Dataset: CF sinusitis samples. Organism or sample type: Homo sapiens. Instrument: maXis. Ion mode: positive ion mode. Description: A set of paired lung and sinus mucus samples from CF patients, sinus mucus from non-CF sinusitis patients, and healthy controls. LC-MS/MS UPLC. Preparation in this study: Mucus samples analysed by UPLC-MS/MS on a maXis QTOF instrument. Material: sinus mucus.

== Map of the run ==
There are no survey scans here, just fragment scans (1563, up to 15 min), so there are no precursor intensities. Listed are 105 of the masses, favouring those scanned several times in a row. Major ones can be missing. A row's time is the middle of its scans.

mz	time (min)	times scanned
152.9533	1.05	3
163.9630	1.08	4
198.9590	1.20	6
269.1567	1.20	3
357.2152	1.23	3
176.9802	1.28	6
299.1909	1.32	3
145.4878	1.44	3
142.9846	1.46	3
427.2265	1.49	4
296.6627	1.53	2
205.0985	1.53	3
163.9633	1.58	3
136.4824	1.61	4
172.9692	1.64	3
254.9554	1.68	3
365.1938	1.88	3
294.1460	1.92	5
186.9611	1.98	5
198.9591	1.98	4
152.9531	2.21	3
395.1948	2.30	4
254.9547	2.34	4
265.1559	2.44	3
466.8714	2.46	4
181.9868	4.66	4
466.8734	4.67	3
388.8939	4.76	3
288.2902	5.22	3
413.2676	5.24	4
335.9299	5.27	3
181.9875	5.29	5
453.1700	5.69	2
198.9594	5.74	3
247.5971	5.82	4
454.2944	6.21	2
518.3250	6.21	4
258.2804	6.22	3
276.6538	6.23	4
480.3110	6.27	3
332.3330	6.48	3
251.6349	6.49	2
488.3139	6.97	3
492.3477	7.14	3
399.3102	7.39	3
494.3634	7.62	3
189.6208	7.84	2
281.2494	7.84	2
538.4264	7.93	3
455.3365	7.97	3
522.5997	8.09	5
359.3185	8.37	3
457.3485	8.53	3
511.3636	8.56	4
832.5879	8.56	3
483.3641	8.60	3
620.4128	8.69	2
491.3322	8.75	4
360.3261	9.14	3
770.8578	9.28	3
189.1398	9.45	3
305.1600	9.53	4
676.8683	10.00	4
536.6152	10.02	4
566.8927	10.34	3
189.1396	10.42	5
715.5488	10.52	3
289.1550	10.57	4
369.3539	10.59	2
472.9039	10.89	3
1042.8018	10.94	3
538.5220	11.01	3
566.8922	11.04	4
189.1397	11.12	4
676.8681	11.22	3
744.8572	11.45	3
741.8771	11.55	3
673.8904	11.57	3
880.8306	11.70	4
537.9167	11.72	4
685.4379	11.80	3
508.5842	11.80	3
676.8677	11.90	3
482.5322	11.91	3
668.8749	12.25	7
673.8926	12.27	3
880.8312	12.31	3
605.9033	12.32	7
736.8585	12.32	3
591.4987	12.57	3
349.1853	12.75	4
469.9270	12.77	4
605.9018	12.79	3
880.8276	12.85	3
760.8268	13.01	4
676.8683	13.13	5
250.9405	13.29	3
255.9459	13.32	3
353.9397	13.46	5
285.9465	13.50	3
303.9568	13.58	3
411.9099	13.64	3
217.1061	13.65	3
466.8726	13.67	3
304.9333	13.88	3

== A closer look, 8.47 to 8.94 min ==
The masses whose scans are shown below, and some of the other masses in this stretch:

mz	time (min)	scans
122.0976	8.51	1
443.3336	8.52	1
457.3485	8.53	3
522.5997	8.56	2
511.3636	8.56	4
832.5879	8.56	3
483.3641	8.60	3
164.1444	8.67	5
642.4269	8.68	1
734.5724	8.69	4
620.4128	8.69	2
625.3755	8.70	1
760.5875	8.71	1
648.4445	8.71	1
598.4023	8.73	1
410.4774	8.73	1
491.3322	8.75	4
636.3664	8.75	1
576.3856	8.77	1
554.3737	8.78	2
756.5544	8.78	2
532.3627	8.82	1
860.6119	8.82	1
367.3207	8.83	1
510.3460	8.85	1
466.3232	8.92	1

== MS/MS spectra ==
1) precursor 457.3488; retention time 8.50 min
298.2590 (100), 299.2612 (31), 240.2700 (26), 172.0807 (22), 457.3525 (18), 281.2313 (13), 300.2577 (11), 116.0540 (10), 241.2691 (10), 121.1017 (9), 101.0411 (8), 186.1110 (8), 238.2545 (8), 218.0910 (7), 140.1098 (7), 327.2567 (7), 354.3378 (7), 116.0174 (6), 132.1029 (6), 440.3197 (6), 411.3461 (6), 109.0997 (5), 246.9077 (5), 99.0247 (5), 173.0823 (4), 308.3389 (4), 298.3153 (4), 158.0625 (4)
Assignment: Likely formula C25H48N2O3S ([M+H]+, ion C25H49N2O3S+). Estimated probability 0.92. Class: Carboxylic acids and derivatives.
Peak formulas, by exact mass: 116.0174 C4H6NOS+; 116.0540 C5H10NS+; 121.1017 C9H13+; 132.1029 C6H14NO2+; 172.0807 C8H14NOS+; 238.2545 C16H32N+; 240.2700 C16H34N+; 281.2313 C18H33S+; 298.2590 C18H36NS+; 354.3378 C22H44NO2+; 440.3197 C25H46NO3S+; 457.3525 C25H49N2O3S+ (precursor)

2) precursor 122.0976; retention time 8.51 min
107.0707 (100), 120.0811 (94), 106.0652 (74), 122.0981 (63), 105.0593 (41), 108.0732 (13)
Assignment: Likely formula C8H11N ([M+H]+, ion C8H12N+).

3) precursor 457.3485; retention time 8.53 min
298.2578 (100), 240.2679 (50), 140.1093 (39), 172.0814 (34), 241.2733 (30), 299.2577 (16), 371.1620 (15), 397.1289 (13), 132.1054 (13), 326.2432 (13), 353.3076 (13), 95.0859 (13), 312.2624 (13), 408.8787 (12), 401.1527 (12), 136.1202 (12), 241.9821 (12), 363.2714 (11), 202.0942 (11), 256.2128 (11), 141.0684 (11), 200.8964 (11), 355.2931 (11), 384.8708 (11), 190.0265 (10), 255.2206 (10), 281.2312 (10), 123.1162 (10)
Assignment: The ion is C25H49N2O3S+. A better scan would help confirm this.

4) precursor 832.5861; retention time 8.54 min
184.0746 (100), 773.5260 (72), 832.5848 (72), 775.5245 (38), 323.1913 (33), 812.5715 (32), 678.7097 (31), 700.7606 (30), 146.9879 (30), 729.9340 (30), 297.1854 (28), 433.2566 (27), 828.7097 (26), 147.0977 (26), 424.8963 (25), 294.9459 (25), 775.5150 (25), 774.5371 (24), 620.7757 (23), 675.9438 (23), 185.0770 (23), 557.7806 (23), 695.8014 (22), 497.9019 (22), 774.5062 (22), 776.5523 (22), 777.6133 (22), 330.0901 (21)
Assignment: Ion formula probably C46H84NNaO8P+. This ion alone may not settle the call.

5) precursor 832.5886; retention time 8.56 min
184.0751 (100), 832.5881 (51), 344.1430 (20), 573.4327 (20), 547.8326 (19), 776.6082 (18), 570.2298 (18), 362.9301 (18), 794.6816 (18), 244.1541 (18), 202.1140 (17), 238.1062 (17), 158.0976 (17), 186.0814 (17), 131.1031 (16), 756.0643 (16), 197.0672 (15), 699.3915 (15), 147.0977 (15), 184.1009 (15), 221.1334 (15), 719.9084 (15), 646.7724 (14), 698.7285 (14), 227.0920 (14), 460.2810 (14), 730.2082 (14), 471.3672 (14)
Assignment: The ion is C46H84NNaO8P+. This ion alone may not settle the call.

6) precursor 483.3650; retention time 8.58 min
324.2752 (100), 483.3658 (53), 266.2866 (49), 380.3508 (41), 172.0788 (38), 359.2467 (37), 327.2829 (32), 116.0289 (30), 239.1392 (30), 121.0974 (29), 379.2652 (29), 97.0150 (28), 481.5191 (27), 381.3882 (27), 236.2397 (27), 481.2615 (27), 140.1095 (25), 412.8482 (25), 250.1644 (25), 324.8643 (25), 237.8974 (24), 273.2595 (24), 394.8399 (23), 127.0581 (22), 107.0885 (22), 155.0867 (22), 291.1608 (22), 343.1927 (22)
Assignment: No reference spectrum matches. Candidate ion formulas, none certain: C27H51N2O3S+ 0.40.

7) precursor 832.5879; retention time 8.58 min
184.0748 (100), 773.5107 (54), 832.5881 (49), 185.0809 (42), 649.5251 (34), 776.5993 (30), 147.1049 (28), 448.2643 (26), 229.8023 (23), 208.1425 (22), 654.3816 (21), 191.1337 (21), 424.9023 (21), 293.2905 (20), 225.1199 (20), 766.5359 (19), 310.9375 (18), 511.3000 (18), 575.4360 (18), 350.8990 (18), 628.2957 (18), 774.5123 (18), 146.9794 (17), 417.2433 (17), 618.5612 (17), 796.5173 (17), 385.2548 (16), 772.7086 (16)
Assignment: The ion is C46H84NNaO8P+. This ion alone may not settle the call.

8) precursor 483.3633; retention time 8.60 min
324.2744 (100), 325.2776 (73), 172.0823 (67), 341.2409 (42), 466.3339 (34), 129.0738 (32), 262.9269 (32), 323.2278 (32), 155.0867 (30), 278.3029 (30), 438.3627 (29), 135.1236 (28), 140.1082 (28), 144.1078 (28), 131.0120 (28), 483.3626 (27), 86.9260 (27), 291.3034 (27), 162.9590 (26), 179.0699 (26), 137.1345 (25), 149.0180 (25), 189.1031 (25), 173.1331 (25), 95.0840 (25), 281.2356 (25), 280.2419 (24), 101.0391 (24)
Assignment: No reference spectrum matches. Formula: undetermined. Neutral losses: NH3 to 466.3339.

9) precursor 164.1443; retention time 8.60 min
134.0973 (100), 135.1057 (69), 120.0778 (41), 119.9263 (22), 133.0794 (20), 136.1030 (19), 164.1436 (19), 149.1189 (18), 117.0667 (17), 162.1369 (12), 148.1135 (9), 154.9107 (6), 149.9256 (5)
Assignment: Likely formula C11H17N ([M+H]+, ion C11H18N+). A better scan would help confirm this. Estimated probability 0.74.
Peak formulas, by exact mass: 134.0973 C9H12N+; 135.1057 C9H13N+•; 148.1135 C10H14N+

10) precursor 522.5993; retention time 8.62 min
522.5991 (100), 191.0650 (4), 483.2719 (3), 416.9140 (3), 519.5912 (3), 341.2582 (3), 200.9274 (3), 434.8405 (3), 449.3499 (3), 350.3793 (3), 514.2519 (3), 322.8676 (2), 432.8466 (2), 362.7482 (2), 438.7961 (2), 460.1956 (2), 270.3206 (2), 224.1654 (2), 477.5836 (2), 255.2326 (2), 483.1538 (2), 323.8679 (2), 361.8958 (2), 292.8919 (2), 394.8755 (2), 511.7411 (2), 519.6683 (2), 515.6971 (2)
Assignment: Ion formula probably C36H76N+. A better scan would help confirm this.

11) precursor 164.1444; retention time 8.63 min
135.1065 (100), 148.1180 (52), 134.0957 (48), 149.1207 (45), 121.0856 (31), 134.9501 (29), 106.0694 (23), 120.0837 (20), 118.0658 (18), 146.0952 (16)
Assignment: The ion is C11H18N+. A better scan would help confirm this. Some main peaks are unassigned, so the spectrum may be mixed.

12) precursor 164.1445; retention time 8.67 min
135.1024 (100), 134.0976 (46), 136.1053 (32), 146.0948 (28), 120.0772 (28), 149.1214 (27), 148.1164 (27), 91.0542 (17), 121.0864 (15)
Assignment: The ion is C11H18N+. A better scan would help confirm this. Some main peaks are unassigned, so the spectrum may be mixed.

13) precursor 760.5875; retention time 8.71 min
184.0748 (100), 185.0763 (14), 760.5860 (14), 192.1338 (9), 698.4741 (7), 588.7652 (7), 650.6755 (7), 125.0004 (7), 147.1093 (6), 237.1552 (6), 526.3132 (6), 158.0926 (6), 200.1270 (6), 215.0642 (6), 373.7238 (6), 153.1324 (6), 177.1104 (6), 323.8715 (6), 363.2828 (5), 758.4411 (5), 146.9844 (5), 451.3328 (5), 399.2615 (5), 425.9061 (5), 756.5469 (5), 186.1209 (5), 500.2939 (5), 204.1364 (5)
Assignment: Probably PC 34:1, C42H82NO8P, as [M+H]+. Estimated probability 0.75.
Peak formulas, by exact mass: 125.0004 C2H6O4P+; 146.9844 C4H4O4P+; 184.0748 C5H15NO4P+; 760.5860 C42H83NO8P+ (precursor)

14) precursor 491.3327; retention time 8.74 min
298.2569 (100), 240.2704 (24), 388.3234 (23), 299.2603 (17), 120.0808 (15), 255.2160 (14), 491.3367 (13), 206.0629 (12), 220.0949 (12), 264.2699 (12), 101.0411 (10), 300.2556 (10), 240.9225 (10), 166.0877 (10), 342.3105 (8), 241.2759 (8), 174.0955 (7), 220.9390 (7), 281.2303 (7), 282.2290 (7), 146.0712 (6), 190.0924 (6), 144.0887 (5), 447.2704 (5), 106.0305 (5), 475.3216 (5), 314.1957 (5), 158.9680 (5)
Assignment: Likely formula C28H46N2O3S ([M+H]+, ion C28H47N2O3S+). Estimated probability 0.94.
Peak formulas, by exact mass: 120.0808 C8H10N+; 166.0877 C9H12NO2+; 174.0955 C8H16NOS+; 240.2704 C16H34N+; 255.2160 C16H31S+; 264.2699 C18H34N+; 281.2303 C18H33S+; 298.2569 C18H36NS+; 300.2556 C17H34NO3+; 314.1957 C20H28NS+; 388.3234 C25H42NO2+; 447.2704 C25H39N2O3S+; 491.3367 C28H47N2O3S+ (precursor)
Ranked candidates for C28H46N2O3S [M+H]+: CCCCCCCCCCCCCCCC1NC(C(=O)NC(Cc2ccccc2)C(=O)O)CS1 (in silico), p=0.19; other, p=0.81

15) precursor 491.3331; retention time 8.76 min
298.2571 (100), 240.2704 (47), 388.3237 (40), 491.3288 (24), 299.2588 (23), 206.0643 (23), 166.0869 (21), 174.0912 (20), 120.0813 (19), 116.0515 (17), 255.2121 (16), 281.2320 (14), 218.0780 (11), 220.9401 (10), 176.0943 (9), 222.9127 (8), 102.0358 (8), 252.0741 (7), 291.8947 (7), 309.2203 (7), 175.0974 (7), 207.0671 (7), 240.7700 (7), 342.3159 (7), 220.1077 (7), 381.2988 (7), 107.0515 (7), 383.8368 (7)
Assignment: Likely formula C28H46N2O3S ([M+H]+, ion C28H47N2O3S+). Estimated probability 0.92. Class: Carboxylic acids and derivatives.
Peak formulas, by exact mass: 120.0813 C8H10N+; 166.0869 C9H12NO2+; 174.0912 C11H12NO+; 206.0643 C11H12NOS+; 218.0780 C13H14OS+•; 240.2704 C16H34N+; 255.2121 C19H27+; 281.2320 C18H33S+; 298.2571 C18H36NS+; 309.2203 C17H29N2O3+; 342.3159 C24H40N+; 388.3237 C25H42NO2+; 491.3288 C28H47N2O3S+ (precursor)
Ranked candidates for C28H46N2O3S [M+H]+: CCCCCCCCCCCCCCCC1NC(C(=O)NC(Cc2ccccc2)C(=O)O)CS1 (in silico), p=0.19; other, p=0.81

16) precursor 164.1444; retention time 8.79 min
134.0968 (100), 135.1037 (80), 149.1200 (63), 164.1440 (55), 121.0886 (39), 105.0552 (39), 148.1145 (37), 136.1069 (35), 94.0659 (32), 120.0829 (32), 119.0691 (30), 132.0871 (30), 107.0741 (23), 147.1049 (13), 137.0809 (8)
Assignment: The ion is C11H18N+. A better scan would help confirm this.

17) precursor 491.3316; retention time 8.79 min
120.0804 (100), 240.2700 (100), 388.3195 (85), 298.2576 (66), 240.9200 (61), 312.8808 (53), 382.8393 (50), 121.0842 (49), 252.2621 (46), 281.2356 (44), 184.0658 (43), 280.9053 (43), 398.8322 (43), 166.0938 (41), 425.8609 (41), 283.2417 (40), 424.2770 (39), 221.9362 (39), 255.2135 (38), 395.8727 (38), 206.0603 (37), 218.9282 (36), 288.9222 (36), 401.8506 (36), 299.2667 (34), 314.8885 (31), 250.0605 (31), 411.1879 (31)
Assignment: The ion is C28H47N2O3S+. A better scan would help confirm this. Some main peaks are unassigned, so the spectrum may be mixed.

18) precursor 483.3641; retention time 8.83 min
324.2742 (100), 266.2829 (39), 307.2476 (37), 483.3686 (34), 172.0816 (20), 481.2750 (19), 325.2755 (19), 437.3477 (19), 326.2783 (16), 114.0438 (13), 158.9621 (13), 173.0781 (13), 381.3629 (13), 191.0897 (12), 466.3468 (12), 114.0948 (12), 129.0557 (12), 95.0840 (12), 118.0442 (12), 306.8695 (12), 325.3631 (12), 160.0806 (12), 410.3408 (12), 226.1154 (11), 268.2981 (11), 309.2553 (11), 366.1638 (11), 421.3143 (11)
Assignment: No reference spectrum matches. Formula: undetermined.

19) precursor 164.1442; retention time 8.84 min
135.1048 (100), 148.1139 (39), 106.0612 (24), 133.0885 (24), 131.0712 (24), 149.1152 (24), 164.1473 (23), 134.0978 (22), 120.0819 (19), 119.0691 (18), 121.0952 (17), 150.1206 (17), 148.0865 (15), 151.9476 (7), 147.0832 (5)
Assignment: The ion is C11H18N+. A better scan would help confirm this.

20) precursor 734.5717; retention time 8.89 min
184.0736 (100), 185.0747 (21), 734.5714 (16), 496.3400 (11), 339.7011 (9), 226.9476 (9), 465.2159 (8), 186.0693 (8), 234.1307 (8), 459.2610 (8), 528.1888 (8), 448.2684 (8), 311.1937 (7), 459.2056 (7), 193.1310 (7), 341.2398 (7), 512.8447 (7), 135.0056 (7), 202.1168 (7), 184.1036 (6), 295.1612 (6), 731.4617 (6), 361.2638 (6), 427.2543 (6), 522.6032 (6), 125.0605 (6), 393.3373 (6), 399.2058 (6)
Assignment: Fragments are those of a phosphatidylcholine. Mass fits PC 32:0, C40H80NO8P, as [M+H]+.
Peak formulas, by exact mass: 125.0605 C7H9O2+; 184.0736 C5H15NO4P+; 393.3373 C25H45O3+; 496.3400 C24H51NO7P+; 734.5714 C40H81NO8P+ (precursor)

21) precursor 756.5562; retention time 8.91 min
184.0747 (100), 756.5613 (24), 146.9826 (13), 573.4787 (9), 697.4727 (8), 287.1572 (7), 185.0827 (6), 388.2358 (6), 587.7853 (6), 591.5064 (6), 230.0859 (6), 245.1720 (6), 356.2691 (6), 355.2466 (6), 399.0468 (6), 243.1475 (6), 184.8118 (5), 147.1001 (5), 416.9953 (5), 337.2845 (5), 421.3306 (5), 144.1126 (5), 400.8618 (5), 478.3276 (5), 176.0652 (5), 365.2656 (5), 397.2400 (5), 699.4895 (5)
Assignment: A weak lead: PC 34:3, C42H78NO8P, [M+H]+. Estimated probability 0.58.
Peak formulas, by exact mass: 184.0747 C5H15NO4P+; 185.0827 C9H13O4+; 397.2400 C25H33O4+; 756.5613 C42H79NO8P+ (precursor)

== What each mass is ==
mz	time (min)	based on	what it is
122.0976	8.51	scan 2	probably C8H11N [M+H]+
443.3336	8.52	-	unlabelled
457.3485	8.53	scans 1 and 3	probably C25H48N2O3S [M+H]+
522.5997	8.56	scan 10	tentatively C36H76N+
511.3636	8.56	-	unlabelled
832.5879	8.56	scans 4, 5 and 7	tentatively C46H84NNaO8P+
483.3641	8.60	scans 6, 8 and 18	unlabelled
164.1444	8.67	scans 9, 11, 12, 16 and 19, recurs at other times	probably C11H17N [M+H]+ (perhaps background, or a peak's tail)
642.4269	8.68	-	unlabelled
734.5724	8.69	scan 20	PC 32:0, C40H80NO8P [M+H]+
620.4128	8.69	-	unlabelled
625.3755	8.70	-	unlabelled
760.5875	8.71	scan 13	likely PC 34:1, C42H82NO8P [M+H]+
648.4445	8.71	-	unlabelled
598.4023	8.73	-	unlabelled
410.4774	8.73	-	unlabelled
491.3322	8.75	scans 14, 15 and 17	probably C28H46N2O3S [M+H]+
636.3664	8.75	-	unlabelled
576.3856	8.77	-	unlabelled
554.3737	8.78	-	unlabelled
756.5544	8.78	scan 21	tentatively PC 34:3, C42H78NO8P [M+H]+
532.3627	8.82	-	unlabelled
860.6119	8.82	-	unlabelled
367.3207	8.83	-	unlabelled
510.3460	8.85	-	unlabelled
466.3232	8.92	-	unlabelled